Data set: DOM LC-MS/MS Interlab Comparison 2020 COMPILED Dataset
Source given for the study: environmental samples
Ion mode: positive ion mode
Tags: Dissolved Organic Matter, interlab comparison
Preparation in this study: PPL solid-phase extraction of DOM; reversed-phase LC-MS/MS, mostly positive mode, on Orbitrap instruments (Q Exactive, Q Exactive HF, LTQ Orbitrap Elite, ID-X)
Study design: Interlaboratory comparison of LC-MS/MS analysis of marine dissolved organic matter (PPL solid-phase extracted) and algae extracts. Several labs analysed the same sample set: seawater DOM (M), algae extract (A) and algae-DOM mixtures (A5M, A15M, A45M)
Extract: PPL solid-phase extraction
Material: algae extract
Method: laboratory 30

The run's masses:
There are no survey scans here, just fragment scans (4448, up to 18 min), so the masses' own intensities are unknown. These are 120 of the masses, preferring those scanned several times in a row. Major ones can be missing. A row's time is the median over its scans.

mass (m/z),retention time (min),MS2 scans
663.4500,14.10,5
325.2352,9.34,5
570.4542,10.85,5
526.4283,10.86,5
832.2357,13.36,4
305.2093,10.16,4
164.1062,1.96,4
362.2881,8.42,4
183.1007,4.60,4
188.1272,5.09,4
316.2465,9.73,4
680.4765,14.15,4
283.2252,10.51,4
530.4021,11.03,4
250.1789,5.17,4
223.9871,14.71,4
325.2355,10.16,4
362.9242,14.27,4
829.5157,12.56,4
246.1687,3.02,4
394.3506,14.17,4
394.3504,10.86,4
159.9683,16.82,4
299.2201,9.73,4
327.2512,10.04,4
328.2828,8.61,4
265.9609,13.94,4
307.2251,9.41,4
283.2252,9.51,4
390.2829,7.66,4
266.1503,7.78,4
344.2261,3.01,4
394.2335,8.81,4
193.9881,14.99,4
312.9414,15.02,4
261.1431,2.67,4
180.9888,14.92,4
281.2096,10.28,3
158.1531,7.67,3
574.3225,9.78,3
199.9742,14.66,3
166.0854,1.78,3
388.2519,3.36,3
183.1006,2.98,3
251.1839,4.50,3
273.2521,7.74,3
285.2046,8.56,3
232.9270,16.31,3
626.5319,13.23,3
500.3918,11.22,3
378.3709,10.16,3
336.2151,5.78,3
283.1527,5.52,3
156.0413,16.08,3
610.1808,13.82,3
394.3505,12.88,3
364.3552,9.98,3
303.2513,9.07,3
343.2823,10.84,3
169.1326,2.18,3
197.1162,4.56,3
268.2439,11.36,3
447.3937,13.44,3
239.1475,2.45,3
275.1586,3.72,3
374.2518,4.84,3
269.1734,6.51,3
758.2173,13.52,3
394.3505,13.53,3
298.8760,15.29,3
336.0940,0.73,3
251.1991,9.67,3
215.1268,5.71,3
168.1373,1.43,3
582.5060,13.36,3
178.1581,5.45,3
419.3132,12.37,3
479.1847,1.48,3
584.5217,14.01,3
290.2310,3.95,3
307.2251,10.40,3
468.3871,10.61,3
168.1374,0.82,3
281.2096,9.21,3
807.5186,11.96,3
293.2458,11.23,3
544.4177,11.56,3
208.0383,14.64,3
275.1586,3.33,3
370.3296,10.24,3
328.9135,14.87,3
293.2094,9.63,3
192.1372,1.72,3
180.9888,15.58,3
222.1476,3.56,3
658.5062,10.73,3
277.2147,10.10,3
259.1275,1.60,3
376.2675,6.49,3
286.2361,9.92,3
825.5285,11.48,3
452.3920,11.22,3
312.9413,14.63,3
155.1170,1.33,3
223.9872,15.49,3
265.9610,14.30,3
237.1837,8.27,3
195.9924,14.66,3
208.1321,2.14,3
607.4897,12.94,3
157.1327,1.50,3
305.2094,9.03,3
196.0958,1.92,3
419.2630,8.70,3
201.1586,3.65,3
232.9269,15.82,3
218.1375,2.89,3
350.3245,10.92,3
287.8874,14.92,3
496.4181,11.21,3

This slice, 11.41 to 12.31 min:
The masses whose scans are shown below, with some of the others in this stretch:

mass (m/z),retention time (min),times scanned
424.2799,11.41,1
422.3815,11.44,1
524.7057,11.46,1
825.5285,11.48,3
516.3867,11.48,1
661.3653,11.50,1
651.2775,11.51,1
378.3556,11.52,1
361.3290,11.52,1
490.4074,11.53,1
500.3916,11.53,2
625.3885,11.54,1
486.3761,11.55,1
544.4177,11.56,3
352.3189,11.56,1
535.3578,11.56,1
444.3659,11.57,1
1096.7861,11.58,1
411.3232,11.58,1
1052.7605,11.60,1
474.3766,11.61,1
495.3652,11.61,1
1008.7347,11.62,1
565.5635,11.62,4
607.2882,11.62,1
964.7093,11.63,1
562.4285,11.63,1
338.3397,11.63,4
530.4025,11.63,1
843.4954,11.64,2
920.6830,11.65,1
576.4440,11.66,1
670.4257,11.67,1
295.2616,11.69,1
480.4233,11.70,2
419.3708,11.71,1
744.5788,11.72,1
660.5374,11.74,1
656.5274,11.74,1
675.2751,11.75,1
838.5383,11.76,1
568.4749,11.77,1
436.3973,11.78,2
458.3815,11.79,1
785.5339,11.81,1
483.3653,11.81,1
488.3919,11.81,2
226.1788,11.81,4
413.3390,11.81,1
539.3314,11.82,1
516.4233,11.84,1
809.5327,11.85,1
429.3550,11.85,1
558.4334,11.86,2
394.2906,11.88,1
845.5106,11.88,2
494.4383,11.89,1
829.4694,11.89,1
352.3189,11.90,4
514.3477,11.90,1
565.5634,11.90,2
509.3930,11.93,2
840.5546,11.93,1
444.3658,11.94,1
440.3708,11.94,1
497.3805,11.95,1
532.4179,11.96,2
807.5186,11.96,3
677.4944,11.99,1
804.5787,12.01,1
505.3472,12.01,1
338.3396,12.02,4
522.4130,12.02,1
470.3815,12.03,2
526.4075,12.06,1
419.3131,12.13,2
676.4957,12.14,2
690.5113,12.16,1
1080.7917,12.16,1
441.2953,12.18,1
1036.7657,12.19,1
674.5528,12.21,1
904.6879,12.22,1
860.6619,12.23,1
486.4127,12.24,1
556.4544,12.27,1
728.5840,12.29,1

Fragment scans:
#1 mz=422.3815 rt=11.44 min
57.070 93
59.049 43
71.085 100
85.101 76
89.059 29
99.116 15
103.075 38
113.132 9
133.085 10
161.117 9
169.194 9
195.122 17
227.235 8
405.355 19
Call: Likely formula C23H48O5 ([M+NH4]+, ion C23H52NO5+). Confidence 0.93. Likely class: Organooxygen compounds.
Peak formulas, by exact mass:
405.355: C23H49O5+ (loss of NH3)
227.235: C15H31O+
195.122: C8H19O5+
169.194: C12H25+
161.117: C8H17O3+
113.132: C8H17+
103.075: C5H11O2+
99.116: C7H15+
85.101: C6H13+
71.085: C5H11+
59.049: C3H7O+
57.070: C4H9+

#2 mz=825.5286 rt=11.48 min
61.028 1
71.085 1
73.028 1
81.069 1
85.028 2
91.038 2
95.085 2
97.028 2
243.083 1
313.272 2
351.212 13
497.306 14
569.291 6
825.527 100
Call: Small ions: 97.028 C5H5O2+, 95.085 C7H11+, 91.038 C3H7O3+, 85.028 C4H5O2+, 81.069 C6H9+, 73.028 C3H5O2+, 71.085 C5H11+, 61.028 C2H5O2+. No confident formula. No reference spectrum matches.

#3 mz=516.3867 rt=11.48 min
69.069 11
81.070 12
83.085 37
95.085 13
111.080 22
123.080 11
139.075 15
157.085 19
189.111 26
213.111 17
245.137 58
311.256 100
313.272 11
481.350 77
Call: Ion formula probably C28H54NO7+.
Peak formulas, by exact mass:
481.350: C28H49O6+ (loss of H2O + NH3)
313.272: C19H37O3+
311.256: C19H35O3+
245.137: C12H21O5+
213.111: C11H17O4+
189.111: C9H17O4+
157.085: C8H13O3+
139.075: C8H11O2+
123.080: C8H11O+
111.080: C7H11O+
95.085: C7H11+
83.085: C6H11+
81.070: C6H9+
69.069: C5H9+

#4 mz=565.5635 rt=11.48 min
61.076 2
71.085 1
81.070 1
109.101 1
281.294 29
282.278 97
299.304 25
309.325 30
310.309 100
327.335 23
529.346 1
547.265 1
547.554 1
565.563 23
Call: Likely N-[2-(hexadecanoylamino)ethyl]octadecanamide, CCCCCCCCCCCCCCCCCC(=O)NCCNC(=O)CCCCCCCCCCCCCCC or a close isomer (C36H72N2O2, [M+H]+). Confidence 0.73.
Peak formulas, by exact mass:
565.563: precursor
327.335: C20H43N2O+
310.309: C20H40NO+
309.325: C20H41N2+
299.304: C18H39N2O+
282.278: C18H36NO+
281.294: C18H37N2+

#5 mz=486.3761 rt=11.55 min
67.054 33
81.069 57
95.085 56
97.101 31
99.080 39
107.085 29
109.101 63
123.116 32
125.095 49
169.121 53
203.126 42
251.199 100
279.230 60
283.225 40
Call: Composition C27H52NO6+; not identified further. Confidence 0.97.
Peak formulas, by exact mass:
283.225: C17H31O3+
279.230: C18H31O2+
251.199: C16H27O2+
203.126: C10H19O4+
169.121: C10H17O2+
125.095: C8H13O+
123.116: C9H15+
109.101: C8H13+
107.085: C8H11+
99.080: C6H11O+
97.101: C7H13+
95.085: C7H11+
81.069: C6H9+
67.054: C5H7+

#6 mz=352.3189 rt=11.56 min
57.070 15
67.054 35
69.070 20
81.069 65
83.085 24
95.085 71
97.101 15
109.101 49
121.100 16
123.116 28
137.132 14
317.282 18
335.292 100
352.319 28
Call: Tentatively the lipid FA 22:3 (C22H38O2, [M+NH4]+). Confidence 0.51.
Peak formulas, by exact mass:
352.319: precursor
335.292: C22H39O2+ (loss of NH3)
317.282: C22H37O+ (loss of H2O + NH3)
137.132: C10H17+
123.116: C9H15+
121.100: C9H13+
109.101: C8H13+
97.101: C7H13+
95.085: C7H11+
83.085: C6H11+
81.069: C6H9+
69.070: C5H9+
67.054: C5H7+
57.070: C4H9+

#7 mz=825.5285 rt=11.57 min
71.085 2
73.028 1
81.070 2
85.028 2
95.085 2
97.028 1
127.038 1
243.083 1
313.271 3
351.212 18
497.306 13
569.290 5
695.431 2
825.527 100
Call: Small ions: 127.038 C6H7O3+, 97.028 C5H5O2+, 95.085 C7H11+, 85.028 C4H5O2+, 81.070 C6H9+, 73.028 C3H5O2+, 71.085 C5H11+. No confident formula. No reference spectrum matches.

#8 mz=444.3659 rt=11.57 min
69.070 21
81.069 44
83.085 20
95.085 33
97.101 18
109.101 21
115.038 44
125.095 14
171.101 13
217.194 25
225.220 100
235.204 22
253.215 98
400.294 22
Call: Likely formula C25H46O5 ([M+NH4]+, ion C25H50NO5+). This scan alone may not settle the call. Confidence 0.88.
Peak formulas, by exact mass:
253.215: C16H29O2+
235.204: C16H27O+
225.220: C15H29O+
217.194: C16H25+
171.101: C9H15O3+
125.095: C8H13O+
115.038: C5H7O3+
109.101: C8H13+
97.101: C7H13+
95.085: C7H11+
83.085: C6H11+
81.069: C6H9+
69.070: C5H9+

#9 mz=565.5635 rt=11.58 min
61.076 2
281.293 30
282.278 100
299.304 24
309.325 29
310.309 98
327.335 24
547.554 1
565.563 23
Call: Likely N-[2-(hexadecanoylamino)ethyl]octadecanamide, CCCCCCCCCCCCCCCCCC(=O)NCCNC(=O)CCCCCCCCCCCCCCC or a close isomer (C36H72N2O2, [M+H]+). Confidence 0.73.
Peak formulas, by exact mass:
565.563: precursor
327.335: C20H43N2O+
310.309: C20H40NO+
309.325: C20H41N2+
299.304: C18H39N2O+
282.278: C18H36NO+
281.293: C18H37N2+

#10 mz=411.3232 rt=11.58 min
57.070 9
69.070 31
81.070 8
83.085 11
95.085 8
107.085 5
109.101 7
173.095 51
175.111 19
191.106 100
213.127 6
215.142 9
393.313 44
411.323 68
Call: Composition C28H43O2+; not identified further. Confidence 1.00.
Peak formulas, by exact mass:
411.323: precursor
393.313: C28H41O+ (loss of H2O)
215.142: C15H19O+
213.127: C15H17O+
191.106: C12H15O2+
175.111: C12H15O+
173.095: C12H13O+
109.101: C8H13+
107.085: C8H11+
95.085: C7H11+
83.085: C6H11+
81.070: C6H9+
69.070: C5H9+
57.070: C4H9+

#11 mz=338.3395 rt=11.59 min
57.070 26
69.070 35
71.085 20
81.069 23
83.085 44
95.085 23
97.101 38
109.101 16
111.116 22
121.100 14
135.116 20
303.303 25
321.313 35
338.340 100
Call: Likely formula C22H43NO ([M+H]+, ion C22H44NO+). Confidence 0.95. Likely class: Fatty Acyls.
Peak formulas, by exact mass:
338.340: precursor
321.313: C22H41O+ (loss of NH3)
303.303: C22H39+ (loss of H2O + NH3)
135.116: C10H15+
121.100: C9H13+
111.116: C8H15+
109.101: C8H13+
97.101: C7H13+
95.085: C7H11+
83.085: C6H11+
81.069: C6H9+
71.085: C5H11+
69.070: C5H9+
57.070: C4H9+

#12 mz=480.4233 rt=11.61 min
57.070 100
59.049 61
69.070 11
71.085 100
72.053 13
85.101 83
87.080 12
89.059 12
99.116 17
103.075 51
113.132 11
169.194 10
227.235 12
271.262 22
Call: [M+NH4]+ of C26H54O6; a weak lead is CCCCCCCCCCCCCOCC(C)OCC(C)OCC(C)OCCOCCO or something close to it. Confidence 0.51.
Possible structures for C26H54O6 [M+NH4]+ (probability):
CCCCCCCCCCCCCOCC(C)OCC(C)OCC(C)OCCOCCO (0.26)
CCCCCCCCCCCCCCOCC(C)OCC(C)OCCOCCOCCO (0.05)
something else (0.69)
Peak formulas, by exact mass:
227.235: C15H31O+
169.194: C12H25+
113.132: C8H17+
103.075: C5H11O2+
99.116: C7H15+
87.080: C5H11O+
85.101: C6H13+
71.085: C5H11+
69.070: C5H9+
59.049: C3H7O+
57.070: C4H9+

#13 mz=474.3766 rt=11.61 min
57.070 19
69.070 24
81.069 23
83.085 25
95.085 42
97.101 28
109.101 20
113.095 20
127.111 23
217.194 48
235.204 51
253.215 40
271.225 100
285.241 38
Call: Likely formula C26H48O6 ([M+NH4]+, ion C26H52NO6+). Confidence 0.97.
Peak formulas, by exact mass:
285.241: C17H33O3+
271.225: C16H31O3+
253.215: C16H29O2+
235.204: C16H27O+
217.194: C16H25+
127.111: C8H15O+
113.095: C7H13O+
109.101: C8H13+
97.101: C7H13+
95.085: C7H11+
83.085: C6H11+
81.069: C6H9+
69.070: C5H9+
57.070: C4H9+

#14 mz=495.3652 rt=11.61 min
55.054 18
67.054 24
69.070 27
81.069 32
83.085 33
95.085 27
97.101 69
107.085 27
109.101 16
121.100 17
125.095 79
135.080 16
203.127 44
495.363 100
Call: Ion formula probably C29H51O6+. Confidence 0.62.
Peak formulas, by exact mass:
495.363: precursor
203.127: C10H19O4+
135.080: C9H11O+
125.095: C8H13O+
121.100: C9H13+
109.101: C8H13+
107.085: C8H11+
97.101: C7H13+
95.085: C7H11+
83.085: C6H11+
81.069: C6H9+
69.070: C5H9+
67.054: C5H7+
55.054: C4H7+

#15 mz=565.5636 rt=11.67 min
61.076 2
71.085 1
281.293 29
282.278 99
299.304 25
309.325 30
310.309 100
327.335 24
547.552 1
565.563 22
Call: Likely N-[2-(hexadecanoylamino)ethyl]octadecanamide, CCCCCCCCCCCCCCCCCC(=O)NCCNC(=O)CCCCCCCCCCCCCCC or a close isomer (C36H72N2O2, [M+H]+). Confidence 0.73.
Peak formulas, by exact mass:
565.563: precursor
327.335: C20H43N2O+
310.309: C20H40NO+
309.325: C20H41N2+
299.304: C18H39N2O+
282.278: C18H36NO+
281.293: C18H37N2+

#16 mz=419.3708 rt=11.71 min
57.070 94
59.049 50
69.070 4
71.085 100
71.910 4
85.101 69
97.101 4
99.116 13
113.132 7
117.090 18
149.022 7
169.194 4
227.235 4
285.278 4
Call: [M+H]+ of C24H50O5; a weak lead is CCCCCCCCCCCCOCC(C)OCC(C)OCC(C)OCC(C)O or something close to it. Confidence 0.51. Likely class: Organooxygen compounds.
Possible structures for C24H50O5 [M+H]+ (probability):
CCCCCCCCCCCCOCC(C)OCC(C)OCC(C)OCC(C)O (0.36)
2-[2-[2-(2-dodecoxypropoxy)propoxy]propoxy]propan-1-ol, CCCCCCCCCCCCOC(C)COC(C)COC(C)COC(C)CO (0.20)
something else (0.44)
Peak formulas, by exact mass:
227.235: C15H31O+
117.090: C6H13O2+
113.132: C8H17+
99.116: C7H15+
97.101: C7H13+
85.101: C6H13+
71.085: C5H11+
59.049: C3H7O+
57.070: C4H9+

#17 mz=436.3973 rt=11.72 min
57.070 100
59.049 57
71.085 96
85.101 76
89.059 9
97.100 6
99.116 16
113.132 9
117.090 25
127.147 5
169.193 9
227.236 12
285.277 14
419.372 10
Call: Comes out with scan 16, and together they fit one molecule, C24H50O5, as [M+H]+ there and [M+NH4]+ here. [M+NH4]+ of C24H50O5; a weak lead is CCCCCCCCCCCCOCC(C)OCC(C)OCC(C)OCC(C)O or something close to it. Confidence 0.51.
Possible structures for C24H50O5 [M+NH4]+ (probability):
CCCCCCCCCCCCOCC(C)OCC(C)OCC(C)OCC(C)O (0.44)
2-[2-[2-(2-dodecoxypropoxy)propoxy]propoxy]propan-1-ol, CCCCCCCCCCCCOC(C)COC(C)COC(C)COC(C)CO (0.21)
something else (0.35)
Peak formulas, by exact mass:
227.236: C15H31O+
169.193: C12H25+
127.147: C9H19+
117.090: C6H13O2+
113.132: C8H17+
99.116: C7H15+
97.100: C7H13+
85.101: C6H13+
71.085: C5H11+
59.049: C3H7O+
57.070: C4H9+

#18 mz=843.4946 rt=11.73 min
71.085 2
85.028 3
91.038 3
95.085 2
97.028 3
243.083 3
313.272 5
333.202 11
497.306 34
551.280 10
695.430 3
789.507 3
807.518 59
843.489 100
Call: Mass differences fit HCl to 807.518. Small ions: 91.038 C3H7O3+, 85.028 C4H5O2+. No confident formula. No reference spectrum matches.

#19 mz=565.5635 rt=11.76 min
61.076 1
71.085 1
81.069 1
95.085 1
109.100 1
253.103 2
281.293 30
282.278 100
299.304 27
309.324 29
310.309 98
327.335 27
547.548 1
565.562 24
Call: Likely N-[2-(hexadecanoylamino)ethyl]octadecanamide, CCCCCCCCCCCCCCCCCC(=O)NCCNC(=O)CCCCCCCCCCCCCCC or a close isomer (C36H72N2O2, [M+H]+). Confidence 0.73. Likely class: Fatty Acyls.
Peak formulas, by exact mass:
565.562: precursor
327.335: C20H43N2O+
310.309: C20H40NO+
309.324: C20H41N2+
299.304: C18H39N2O+
282.278: C18H36NO+
281.293: C18H37N2+

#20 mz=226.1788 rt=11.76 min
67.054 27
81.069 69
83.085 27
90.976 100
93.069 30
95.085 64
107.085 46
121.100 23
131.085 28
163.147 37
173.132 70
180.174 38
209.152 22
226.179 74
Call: Composition C13H24NO2+; not identified further. Confidence 1.00.
Peak formulas, by exact mass:
226.179: precursor
209.152: C13H21O2+ (loss of NH3)
180.174: C12H22N+ (loss of CH2O2)
173.132: C13H17+ (loss of 2 H2O + NH3)
163.147: C12H19+ (loss of CH5NO2)
131.085: C10H11+
121.100: C9H13+
107.085: C8H11+
95.085: C7H11+
93.069: C7H9+
83.085: C6H11+
81.069: C6H9+
67.054: C5H7+

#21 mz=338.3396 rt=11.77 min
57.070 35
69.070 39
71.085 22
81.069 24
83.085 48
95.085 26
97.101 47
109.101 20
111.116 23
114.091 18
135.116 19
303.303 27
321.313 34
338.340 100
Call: Likely formula C22H43NO ([M+H]+, ion C22H44NO+). Confidence 0.95. Likely class: Fatty Acyls.
Peak formulas, by exact mass:
338.340: precursor
321.313: C22H41O+ (loss of NH3)
303.303: C22H39+ (loss of H2O + NH3)
135.116: C10H15+
114.091: C6H12NO+
111.116: C8H15+
109.101: C8H13+
97.101: C7H13+
95.085: C7H11+
83.085: C6H11+
81.069: C6H9+
71.085: C5H11+
69.070: C5H9+
57.070: C4H9+

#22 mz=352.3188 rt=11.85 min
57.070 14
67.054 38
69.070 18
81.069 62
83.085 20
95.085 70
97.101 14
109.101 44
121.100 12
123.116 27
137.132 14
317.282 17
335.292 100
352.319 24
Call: Tentatively the lipid FA 22:3 (C22H38O2, [M+NH4]+). Confidence 0.51.
Peak formulas, by exact mass:
352.319: precursor
335.292: C22H39O2+ (loss of NH3)
317.282: C22H37O+ (loss of H2O + NH3)
137.132: C10H17+
123.116: C9H15+
121.100: C9H13+
109.101: C8H13+
97.101: C7H13+
95.085: C7H11+
83.085: C6H11+
81.069: C6H9+
69.070: C5H9+
67.054: C5H7+
57.070: C4H9+

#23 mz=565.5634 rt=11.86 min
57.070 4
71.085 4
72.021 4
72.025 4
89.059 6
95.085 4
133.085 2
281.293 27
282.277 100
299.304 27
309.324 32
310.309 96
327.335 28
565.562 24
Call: Likely N-[2-(hexadecanoylamino)ethyl]octadecanamide, CCCCCCCCCCCCCCCCCC(=O)NCCNC(=O)CCCCCCCCCCCCCCC or a close isomer (C36H72N2O2, [M+H]+). Confidence 0.73.
Peak formulas, by exact mass:
565.562: precursor
327.335: C20H43N2O+
310.309: C20H40NO+
309.324: C20H41N2+
299.304: C18H39N2O+
282.277: C18H36NO+
281.293: C18H37N2+

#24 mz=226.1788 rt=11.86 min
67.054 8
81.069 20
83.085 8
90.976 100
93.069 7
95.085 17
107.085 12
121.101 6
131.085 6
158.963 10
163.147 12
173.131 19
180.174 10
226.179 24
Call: Ion formula probably C13H24NO2+.

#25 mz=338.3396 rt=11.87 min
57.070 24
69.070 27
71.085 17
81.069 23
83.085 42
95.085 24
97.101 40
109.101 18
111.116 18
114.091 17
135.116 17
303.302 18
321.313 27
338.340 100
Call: Likely formula C22H43NO ([M+H]+, ion C22H44NO+). Confidence 0.96.
Peak formulas, by exact mass:
338.340: precursor
321.313: C22H41O+ (loss of NH3)
303.302: C22H39+ (loss of H2O + NH3)
135.116: C10H15+
114.091: C6H12NO+
111.116: C8H15+
109.101: C8H13+
97.101: C7H13+
95.085: C7H11+
83.085: C6H11+
81.069: C6H9+
71.085: C5H11+
69.070: C5H9+
57.070: C4H9+

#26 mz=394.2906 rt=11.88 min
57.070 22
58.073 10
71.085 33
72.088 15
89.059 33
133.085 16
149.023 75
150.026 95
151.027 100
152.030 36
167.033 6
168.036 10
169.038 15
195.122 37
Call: Ion formula probably C21H41NNaO4+. This ion alone may not settle the call.

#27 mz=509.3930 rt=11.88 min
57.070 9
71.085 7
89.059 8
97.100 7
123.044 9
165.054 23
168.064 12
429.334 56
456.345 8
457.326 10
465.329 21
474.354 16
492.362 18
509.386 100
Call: Small ions: 168.064 C8H10NO3+, 123.044 C7H7O2+, 97.100 C7H13+, 89.059 C4H9O2+, 71.085 C5H11+, 57.070 C4H9+. No confident formula. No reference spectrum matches.

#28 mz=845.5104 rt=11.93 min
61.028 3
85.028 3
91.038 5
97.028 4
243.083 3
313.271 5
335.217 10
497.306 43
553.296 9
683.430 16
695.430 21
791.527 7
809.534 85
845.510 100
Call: Mass differences fit HCl to 809.534. Small ions: 91.038 C3H7O3+. No confident formula. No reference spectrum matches.

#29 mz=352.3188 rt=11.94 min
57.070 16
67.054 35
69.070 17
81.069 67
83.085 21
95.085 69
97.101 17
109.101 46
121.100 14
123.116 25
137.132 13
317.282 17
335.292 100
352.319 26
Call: Tentatively the lipid FA 22:3 (C22H38O2, [M+NH4]+). Confidence 0.51.
Peak formulas, by exact mass:
352.319: precursor
335.292: C22H39O2+ (loss of NH3)
317.282: C22H37O+ (loss of H2O + NH3)
137.132: C10H17+
123.116: C9H15+
121.100: C9H13+
109.101: C8H13+
97.101: C7H13+
95.085: C7H11+
83.085: C6H11+
81.069: C6H9+
69.070: C5H9+
67.054: C5H7+
57.070: C4H9+

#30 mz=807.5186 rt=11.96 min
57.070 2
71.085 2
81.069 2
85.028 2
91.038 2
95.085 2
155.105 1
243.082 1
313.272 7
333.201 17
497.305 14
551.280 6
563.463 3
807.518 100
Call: Ion formula probably C43H76NaO12+. Confidence 0.69.
Peak formulas, by exact mass:
807.518: precursor
563.463: C35H63O5+
551.280: C27H44NaO10+
497.305: C25H46NaO8+
333.201: C18H30NaO4+
313.272: C19H37O3+
243.082: C9H16NaO6+
155.105: C9H15O2+
95.085: C7H11+
91.038: C3H7O3+
85.028: C4H5O2+
81.069: C6H9+
71.085: C5H11+
57.070: C4H9+

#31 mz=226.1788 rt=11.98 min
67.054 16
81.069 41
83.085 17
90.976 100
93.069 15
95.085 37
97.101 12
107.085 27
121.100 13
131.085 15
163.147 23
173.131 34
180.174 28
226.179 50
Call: Composition C13H24NO2+; not identified further. Confidence 1.00.
Peak formulas, by exact mass:
226.179: precursor
180.174: C12H22N+ (loss of CH2O2)
173.131: C13H17+ (loss of 2 H2O + NH3)
163.147: C12H19+ (loss of CH5NO2)
131.085: C10H11+
121.100: C9H13+
107.085: C8H11+
97.101: C7H13+
95.085: C7H11+
93.069: C7H9+
83.085: C6H11+
81.069: C6H9+
67.054: C5H7+

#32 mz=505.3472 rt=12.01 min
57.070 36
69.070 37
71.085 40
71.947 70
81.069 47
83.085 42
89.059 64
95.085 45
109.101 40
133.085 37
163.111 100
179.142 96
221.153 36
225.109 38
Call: Small ions: 163.111 C11H15O+, 133.085 C6H13O3+, 109.101 C8H13+, 95.085 C7H11+, 89.059 C4H9O2+, 83.085 C6H11+, 81.069 C6H9+, 71.085 C5H11+, 69.070 C5H9+, 57.070 C4H9+. No confident formula. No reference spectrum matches.

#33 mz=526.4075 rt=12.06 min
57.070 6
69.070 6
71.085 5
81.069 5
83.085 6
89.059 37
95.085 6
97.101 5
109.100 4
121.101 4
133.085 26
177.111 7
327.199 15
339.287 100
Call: Tentative formulas, best first: C30H56NO6+ 0.85. If C30H56NO6+: assigned ions: 339.287 C21H39O3+, 109.100 C8H13+, 97.101 C7H13+, 95.085 C7H11+, 83.085 C6H11+, 81.069 C6H9+, 71.085 C5H11+, 69.070 C5H9+, 57.070 C4H9+. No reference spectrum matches.

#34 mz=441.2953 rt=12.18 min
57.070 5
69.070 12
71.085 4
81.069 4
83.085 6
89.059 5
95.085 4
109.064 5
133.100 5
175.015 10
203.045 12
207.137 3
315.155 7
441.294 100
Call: [M+Na]+ of C26H42O4; a weak lead is Diisononyl phthalate, CC(C)CCCCCCOC(=O)c1ccccc1C(=O)OCCCCCCC(C)C or something close to it. This ion alone may not settle the call. Confidence 0.54.
Peak formulas, by exact mass:
441.294: precursor
315.155: C17H24NaO4+
207.137: C13H19O2+
133.100: C10H13+
109.064: C7H9O+
95.085: C7H11+
83.085: C6H11+
81.069: C6H9+
71.085: C5H11+
69.070: C5H9+
57.070: C4H9+

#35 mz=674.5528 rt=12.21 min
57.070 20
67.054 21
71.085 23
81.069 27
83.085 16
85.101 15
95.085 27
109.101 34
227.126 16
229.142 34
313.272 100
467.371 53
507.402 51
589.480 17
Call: Likely formula C38H72O8 ([M+NH4]+, ion C38H76NO8+). Confidence 0.76.
Peak formulas, by exact mass:
589.480: C37H65O5+
313.272: C19H37O3+
229.142: C12H21O4+
227.126: C12H19O4+
109.101: C8H13+
95.085: C7H11+
85.101: C6H13+
83.085: C6H11+
81.069: C6H9+
71.085: C5H11+
67.054: C5H7+
57.070: C4H9+

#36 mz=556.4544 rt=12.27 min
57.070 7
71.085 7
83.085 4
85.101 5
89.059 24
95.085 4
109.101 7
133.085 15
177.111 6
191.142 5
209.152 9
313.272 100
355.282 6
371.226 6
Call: Ion formula probably C32H62NO6+. This spectrum alone may not be enough to confirm it. Confidence 0.69.
Peak formulas, by exact mass:
355.282: C21H39O4+
313.272: C19H37O3+
209.152: C13H21O2+
191.142: C13H19O+
109.101: C8H13+
95.085: C7H11+
85.101: C6H13+
71.085: C5H11+
57.070: C4H9+

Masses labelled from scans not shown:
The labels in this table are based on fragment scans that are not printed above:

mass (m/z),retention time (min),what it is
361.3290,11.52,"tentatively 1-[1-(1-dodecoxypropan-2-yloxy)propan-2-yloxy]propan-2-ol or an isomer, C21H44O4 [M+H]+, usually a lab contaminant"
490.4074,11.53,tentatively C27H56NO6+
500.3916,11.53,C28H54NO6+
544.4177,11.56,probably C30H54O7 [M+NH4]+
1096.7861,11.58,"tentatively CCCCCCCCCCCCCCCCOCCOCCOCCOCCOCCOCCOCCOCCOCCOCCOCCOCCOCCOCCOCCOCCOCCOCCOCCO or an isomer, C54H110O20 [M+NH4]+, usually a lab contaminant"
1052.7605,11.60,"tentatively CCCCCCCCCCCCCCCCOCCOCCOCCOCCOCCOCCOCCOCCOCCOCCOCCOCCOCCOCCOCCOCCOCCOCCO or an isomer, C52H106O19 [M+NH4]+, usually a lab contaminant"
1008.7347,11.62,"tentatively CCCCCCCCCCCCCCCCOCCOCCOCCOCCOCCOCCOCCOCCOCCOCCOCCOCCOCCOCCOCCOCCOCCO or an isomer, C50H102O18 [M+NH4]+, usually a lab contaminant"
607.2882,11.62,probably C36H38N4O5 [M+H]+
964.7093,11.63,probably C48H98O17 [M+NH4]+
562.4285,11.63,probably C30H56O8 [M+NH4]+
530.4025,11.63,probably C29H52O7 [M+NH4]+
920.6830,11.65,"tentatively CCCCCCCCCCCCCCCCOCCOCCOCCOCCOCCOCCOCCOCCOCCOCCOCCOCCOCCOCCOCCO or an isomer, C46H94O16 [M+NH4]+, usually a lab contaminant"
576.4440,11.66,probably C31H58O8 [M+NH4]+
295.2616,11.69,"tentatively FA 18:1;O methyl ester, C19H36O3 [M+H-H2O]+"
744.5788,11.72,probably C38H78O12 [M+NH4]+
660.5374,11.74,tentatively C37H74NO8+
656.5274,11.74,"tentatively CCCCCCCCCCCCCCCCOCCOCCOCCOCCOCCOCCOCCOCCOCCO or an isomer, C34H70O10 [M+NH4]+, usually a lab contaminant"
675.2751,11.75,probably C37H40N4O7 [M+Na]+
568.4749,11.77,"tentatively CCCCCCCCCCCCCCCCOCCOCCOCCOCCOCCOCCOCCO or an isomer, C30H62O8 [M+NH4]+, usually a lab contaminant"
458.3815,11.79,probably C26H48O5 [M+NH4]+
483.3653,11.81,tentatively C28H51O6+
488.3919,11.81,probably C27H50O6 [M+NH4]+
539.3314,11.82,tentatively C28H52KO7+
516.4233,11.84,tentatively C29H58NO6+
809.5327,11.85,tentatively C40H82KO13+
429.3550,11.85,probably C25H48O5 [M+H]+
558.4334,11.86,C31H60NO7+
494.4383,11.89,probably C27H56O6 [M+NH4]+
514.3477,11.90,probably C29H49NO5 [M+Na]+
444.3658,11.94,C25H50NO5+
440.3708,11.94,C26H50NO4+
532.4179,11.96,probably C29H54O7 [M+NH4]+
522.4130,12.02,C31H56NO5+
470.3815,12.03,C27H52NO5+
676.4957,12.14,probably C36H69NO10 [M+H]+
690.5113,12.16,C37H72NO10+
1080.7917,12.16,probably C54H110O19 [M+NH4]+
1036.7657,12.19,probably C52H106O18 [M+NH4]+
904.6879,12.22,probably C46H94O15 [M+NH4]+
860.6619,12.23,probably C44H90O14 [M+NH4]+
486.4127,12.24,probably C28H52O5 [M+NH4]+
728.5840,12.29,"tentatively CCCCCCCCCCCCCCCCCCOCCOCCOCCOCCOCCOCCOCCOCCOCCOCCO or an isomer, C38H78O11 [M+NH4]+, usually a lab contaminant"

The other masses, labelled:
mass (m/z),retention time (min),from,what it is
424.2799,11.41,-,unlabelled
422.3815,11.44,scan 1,probably C23H48O5 [M+NH4]+
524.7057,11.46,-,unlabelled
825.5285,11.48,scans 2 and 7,unlabelled
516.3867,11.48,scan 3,tentatively C28H54NO7+
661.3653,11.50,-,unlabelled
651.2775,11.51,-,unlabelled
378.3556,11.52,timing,"probably [M+NH4]+ of the molecule that gives 361.3290 (C21H44O4), usually a lab contaminant"
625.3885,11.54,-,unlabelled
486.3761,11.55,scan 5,C27H52NO6+
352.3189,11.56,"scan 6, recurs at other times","tentatively FA 22:3, C22H38O2 [M+NH4]+ (perhaps background, or a peak's tail)"
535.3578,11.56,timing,probably [M+Na]+ of the molecule that gives 530.4025 (C29H52O7)
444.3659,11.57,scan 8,probably C25H46O5 [M+NH4]+
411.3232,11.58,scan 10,C28H43O2+
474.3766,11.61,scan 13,probably C26H48O6 [M+NH4]+
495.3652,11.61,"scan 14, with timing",probably [M+H-H2O]+ of the molecule that gives 530.4025 (C29H52O7)
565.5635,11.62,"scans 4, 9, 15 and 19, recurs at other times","likely N-[2-(hexadecanoylamino)ethyl]octadecanamide or an isomer, C36H72N2O2 [M+H]+, usually a lab contaminant (perhaps background, or a peak's tail)"
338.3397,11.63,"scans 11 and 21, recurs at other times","probably C22H43NO [M+H]+ (perhaps background, or a peak's tail)"
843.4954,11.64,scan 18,unlabelled
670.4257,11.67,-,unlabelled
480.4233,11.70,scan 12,"tentatively CCCCCCCCCCCCCOCC(C)OCC(C)OCC(C)OCCOCCO or an isomer, C26H54O6 [M+NH4]+, usually a lab contaminant"
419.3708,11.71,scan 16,"tentatively CCCCCCCCCCCCOCC(C)OCC(C)OCC(C)OCC(C)O or an isomer, C24H50O5 [M+H]+, usually a lab contaminant"
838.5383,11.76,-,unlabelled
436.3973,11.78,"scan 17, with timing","probably [M+NH4]+ of the molecule that gives 419.3708 (tentatively CCCCCCCCCCCCOCC(C)OCC(C)OCC(C)OCC(C)O or an isomer), usually a lab contaminant"
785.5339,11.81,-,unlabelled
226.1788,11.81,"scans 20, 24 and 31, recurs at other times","C13H24NO2+ (perhaps background, or a peak's tail)"
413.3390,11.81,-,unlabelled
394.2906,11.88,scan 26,tentatively C21H41NNaO4+
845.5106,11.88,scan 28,unlabelled
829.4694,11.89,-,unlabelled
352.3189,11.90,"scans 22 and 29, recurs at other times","tentatively FA 22:3, C22H38O2 [M+NH4]+ (perhaps background, or a peak's tail)"
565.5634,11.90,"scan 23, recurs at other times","likely N-[2-(hexadecanoylamino)ethyl]octadecanamide or an isomer, C36H72N2O2 [M+H]+, usually a lab contaminant (perhaps background, or a peak's tail)"
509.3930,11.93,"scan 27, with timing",probably [M+NH4]+ of the molecule that gives 514.3477 (C29H49NO5)
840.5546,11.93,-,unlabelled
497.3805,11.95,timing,probably [M+H-H2O]+ of the molecule that gives 532.4179 (C29H54O7)
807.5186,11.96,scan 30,tentatively C43H76NaO12+
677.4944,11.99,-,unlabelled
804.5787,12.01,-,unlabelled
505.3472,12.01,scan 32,unlabelled
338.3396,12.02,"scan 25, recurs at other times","probably C22H43NO [M+H]+ (perhaps background, or a peak's tail)"
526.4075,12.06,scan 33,unlabelled
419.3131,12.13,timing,"probably [M+H]+ of the molecule that gives 441.2953 (tentatively Diisononyl phthalate or an isomer), usually a lab contaminant"
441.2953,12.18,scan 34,"tentatively Diisononyl phthalate or an isomer, C26H42O4 [M+Na]+, usually a lab contaminant"
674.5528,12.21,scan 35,probably C38H72O8 [M+NH4]+
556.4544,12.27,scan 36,tentatively C32H62NO6+

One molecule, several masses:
- At 11.52 min, 2 masses probably come from one molecule, tentatively 1-[1-(1-dodecoxypropan-2-yloxy)propan-2-yloxy]propan-2-ol or an isomer (C21H44O4), usually a lab contaminant: 361.3290 [M+H]+ and 378.3556 [M+NH4]+.
- At 11.63 min, 3 masses probably come from one molecule, C29H52O7: 530.4025 [M+NH4]+, 535.3578 [M+Na]+ and 495.3652 [M+H-H2O]+.
- At 11.71 min, 2 masses probably come from one molecule, tentatively CCCCCCCCCCCCOCC(C)OCC(C)OCC(C)OCC(C)O or an isomer (C24H50O5), usually a lab contaminant: 419.3708 [M+H]+ and 436.3973 [M+NH4]+.
- At 11.90 min, 2 masses probably come from one molecule, C29H49NO5: 514.3477 [M+Na]+ and 509.3930 [M+NH4]+.
- At 11.96 min, 2 masses probably come from one molecule, C29H54O7: 532.4179 [M+NH4]+ and 497.3805 [M+H-H2O]+.
- At 12.18 min, 2 masses probably come from one molecule, tentatively Diisononyl phthalate or an isomer (C26H42O4), usually a lab contaminant: 441.2953 [M+Na]+ and 419.3131 [M+H]+.